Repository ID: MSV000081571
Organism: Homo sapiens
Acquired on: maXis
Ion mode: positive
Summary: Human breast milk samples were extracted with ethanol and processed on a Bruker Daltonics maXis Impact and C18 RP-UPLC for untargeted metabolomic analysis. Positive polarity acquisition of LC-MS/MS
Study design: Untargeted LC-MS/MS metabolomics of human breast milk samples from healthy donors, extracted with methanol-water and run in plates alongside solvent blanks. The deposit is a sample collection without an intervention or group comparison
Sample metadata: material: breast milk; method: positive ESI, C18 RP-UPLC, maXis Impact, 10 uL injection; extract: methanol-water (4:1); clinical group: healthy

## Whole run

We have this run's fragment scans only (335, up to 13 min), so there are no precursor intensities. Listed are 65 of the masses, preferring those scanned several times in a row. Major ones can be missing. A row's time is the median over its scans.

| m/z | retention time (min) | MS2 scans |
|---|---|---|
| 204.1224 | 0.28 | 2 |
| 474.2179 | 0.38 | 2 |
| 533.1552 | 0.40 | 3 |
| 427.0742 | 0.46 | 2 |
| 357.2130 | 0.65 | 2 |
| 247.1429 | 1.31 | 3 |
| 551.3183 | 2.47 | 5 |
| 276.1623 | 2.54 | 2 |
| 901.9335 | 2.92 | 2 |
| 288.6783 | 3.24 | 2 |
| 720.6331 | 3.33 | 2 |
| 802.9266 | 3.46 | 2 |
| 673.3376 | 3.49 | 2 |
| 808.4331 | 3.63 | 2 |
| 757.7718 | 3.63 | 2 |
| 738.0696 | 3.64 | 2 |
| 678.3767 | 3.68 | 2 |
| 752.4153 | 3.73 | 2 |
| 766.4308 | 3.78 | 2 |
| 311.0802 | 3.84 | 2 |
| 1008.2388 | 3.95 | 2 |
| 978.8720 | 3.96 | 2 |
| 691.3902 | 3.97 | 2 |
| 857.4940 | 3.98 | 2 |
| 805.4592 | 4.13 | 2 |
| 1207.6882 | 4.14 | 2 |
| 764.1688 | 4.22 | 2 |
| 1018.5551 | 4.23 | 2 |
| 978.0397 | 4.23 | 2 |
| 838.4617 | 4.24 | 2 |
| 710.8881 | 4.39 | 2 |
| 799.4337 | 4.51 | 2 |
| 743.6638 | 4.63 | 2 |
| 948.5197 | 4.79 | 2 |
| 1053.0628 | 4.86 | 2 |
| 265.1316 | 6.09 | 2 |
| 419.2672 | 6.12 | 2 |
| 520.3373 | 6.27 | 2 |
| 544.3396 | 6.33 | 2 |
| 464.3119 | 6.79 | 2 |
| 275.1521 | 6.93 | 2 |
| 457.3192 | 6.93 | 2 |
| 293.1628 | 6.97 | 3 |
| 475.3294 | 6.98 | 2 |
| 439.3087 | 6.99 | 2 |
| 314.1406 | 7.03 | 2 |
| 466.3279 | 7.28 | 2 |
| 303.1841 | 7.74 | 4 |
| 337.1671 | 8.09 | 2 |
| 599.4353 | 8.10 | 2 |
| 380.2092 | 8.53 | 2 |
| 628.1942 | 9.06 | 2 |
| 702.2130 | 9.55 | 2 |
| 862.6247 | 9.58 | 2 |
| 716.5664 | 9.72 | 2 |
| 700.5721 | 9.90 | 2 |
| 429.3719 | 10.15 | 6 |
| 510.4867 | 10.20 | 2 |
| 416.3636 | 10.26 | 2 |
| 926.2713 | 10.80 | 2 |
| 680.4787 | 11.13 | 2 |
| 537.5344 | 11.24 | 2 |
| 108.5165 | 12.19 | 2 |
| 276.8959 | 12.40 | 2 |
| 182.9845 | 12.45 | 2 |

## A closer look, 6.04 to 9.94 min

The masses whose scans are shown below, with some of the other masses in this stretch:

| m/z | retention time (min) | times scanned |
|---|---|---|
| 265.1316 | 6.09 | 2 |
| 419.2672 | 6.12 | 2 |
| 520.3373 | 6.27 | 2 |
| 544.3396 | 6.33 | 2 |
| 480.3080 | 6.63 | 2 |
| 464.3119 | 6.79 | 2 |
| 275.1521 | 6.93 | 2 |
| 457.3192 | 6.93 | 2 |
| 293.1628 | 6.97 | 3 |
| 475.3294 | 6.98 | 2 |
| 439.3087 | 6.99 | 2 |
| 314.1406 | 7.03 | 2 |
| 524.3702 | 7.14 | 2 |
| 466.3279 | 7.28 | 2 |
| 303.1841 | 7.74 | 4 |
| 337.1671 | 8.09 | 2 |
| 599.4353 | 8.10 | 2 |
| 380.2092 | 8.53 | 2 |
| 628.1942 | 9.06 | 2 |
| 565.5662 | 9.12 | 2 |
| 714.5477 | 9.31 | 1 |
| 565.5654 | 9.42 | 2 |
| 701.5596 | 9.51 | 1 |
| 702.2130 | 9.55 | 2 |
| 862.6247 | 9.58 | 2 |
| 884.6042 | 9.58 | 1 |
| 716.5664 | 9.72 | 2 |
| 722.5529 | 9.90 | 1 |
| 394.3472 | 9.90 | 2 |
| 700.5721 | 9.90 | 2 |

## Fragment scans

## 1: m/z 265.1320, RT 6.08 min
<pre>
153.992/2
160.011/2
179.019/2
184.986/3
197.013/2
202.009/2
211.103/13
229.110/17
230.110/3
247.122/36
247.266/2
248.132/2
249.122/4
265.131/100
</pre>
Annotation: Ion formula probably C17H17N2O+. This scan alone may not settle the call.

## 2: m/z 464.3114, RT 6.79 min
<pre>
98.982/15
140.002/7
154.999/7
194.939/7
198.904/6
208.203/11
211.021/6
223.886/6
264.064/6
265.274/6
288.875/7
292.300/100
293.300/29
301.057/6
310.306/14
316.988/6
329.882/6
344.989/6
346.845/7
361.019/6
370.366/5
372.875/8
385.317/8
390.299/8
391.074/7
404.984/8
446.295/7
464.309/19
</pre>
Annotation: A weak lead: LPE O-18:2, C23H46NO6P, [M+H]+.

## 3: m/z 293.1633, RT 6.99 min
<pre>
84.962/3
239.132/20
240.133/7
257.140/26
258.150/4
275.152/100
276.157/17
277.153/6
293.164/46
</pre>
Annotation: Losses from the precursor: H2O to 275.152, 2 H2O to 257.140. Candidate ion formulas, none certain: C11H25N4O3S+ 0.35.

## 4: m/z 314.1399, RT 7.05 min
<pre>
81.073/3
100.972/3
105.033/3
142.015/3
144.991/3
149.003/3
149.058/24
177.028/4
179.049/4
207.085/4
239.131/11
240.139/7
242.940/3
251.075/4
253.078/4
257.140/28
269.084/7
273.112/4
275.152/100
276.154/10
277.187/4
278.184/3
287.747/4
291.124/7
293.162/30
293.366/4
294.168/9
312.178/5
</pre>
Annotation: Ion formula probably C18H20NO4+. This scan alone may not settle the call. Some main peaks are unassigned, so the spectrum may be mixed.

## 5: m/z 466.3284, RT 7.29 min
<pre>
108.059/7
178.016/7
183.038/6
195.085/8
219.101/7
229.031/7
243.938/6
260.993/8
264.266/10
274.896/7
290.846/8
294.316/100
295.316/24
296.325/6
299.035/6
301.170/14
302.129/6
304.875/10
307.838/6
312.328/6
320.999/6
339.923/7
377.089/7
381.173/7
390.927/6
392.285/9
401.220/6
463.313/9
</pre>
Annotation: Ion formula C23H49NO6P+; adduct and structure open.

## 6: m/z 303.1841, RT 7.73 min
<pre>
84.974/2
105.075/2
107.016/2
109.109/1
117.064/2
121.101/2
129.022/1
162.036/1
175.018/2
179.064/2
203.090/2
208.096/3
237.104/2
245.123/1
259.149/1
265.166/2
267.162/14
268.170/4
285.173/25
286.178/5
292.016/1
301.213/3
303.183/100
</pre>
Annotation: Losses from the precursor: H2O to 285.173, 2 H2O to 267.162. Fragments with one fitting formula: 121.101 C9H13+.

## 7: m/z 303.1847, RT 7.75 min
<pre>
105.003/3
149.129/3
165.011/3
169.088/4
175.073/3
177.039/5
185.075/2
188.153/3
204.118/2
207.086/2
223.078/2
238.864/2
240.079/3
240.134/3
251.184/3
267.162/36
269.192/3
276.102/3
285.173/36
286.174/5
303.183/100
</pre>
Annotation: Losses from the precursor: H2O to 285.173, 2 H2O to 267.162.

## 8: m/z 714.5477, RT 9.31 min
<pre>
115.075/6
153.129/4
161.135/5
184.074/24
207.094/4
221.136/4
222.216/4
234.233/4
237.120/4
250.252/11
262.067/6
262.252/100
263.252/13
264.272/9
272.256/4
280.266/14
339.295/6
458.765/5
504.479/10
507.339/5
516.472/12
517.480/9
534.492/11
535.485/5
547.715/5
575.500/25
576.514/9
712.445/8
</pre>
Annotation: C40H76NO9+; most likely C40H75NO9 as [M+H]+. No structure assigned. Class: Sphingolipids.

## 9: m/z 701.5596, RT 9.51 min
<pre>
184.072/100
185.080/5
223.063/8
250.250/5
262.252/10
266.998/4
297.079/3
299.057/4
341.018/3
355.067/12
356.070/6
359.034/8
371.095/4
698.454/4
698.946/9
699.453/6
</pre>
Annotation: Level 3: SM 34:2;O2 | C39H77N2O6P | [M+H]+.

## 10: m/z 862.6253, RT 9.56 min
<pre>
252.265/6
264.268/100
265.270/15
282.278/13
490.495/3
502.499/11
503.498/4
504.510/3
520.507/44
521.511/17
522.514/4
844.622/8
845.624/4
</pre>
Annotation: [M+H]+ of Hex2Cer 18:1;O2/16:0, C46H87NO13; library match, given at the level the spectrum supports. (dihexosylceramide)

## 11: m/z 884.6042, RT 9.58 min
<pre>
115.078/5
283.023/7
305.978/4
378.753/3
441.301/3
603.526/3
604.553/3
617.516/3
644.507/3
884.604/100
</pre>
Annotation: Comes out with scan 10, and together they fit one molecule, C46H87NO13, as [M+H]+ there and [M+Na]+ here. Probably Hex2Cer 34:1;O2, C46H87NO13, as [M+Na]+. This ion alone may not settle the call.

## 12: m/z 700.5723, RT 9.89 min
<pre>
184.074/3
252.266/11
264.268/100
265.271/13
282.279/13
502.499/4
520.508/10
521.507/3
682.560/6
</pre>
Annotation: Level 3: HexCer 18:1;O2/16:0 | C40H77NO8 | [M+H]+.

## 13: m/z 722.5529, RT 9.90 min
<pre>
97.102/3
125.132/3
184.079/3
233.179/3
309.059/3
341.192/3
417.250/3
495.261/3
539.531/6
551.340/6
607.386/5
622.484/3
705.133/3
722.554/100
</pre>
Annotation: Elutes with scan 12, and together they fit one molecule, C40H77NO8, as [M+H]+ there and [M+Na]+ here. That would make the ion C40H77NNaO8+.

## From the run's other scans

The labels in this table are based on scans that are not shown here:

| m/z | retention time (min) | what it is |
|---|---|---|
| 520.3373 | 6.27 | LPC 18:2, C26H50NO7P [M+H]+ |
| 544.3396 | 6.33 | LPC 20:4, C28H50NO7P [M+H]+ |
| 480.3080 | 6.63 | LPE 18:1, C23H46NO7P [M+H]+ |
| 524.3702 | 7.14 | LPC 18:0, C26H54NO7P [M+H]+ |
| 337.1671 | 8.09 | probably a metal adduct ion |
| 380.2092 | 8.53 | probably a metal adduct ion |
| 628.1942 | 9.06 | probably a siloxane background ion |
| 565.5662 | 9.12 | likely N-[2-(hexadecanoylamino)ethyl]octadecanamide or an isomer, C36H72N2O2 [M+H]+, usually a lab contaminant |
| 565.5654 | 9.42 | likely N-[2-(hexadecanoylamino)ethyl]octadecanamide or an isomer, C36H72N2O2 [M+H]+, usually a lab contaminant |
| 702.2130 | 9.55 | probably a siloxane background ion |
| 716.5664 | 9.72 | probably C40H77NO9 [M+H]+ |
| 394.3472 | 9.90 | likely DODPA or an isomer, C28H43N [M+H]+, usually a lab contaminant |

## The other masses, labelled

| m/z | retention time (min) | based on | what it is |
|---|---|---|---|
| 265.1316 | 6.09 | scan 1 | tentatively C17H17N2O+ |
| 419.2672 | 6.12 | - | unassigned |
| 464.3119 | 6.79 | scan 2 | tentatively LPE O-18:2, C23H46NO6P [M+H]+ |
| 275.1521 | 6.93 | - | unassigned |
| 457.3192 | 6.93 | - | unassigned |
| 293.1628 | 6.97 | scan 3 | unassigned |
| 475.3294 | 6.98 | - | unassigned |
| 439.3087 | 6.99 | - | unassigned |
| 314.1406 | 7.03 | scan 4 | tentatively C18H20NO4+ (the spectrum may be mixed) |
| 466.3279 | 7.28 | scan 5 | probably C23H49NO6P+ |
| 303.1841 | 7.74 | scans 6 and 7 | unassigned |
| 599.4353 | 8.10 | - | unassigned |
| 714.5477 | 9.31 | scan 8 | probably C40H75NO9 [M+H]+ |
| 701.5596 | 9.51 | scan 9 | SM 34:2;O2, C39H77N2O6P [M+H]+ |
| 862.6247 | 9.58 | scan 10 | putatively Hex2Cer 18:1;O2/16:0, C46H87NO13 [M+H]+ |
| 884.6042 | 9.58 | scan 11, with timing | probably [M+Na]+ of the molecule that gives 862.6247 (putatively Hex2Cer 18:1;O2/16:0) |
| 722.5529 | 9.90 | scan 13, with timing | probably [M+Na]+ of the molecule that gives 700.5721 (HexCer 18:1;O2/16:0) |
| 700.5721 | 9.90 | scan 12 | HexCer 18:1;O2/16:0, C40H77NO8 [M+H]+ |

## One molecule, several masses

- At 9.58 min, 2 masses probably come from one molecule, putatively Hex2Cer 18:1;O2/16:0 (C46H87NO13): 862.6247 [M+H]+ and 884.6042 [M+Na]+.
- At 9.90 min, 2 masses probably come from one molecule, HexCer 18:1;O2/16:0 (C40H77NO8): 700.5721 [M+H]+ and 722.5529 [M+Na]+.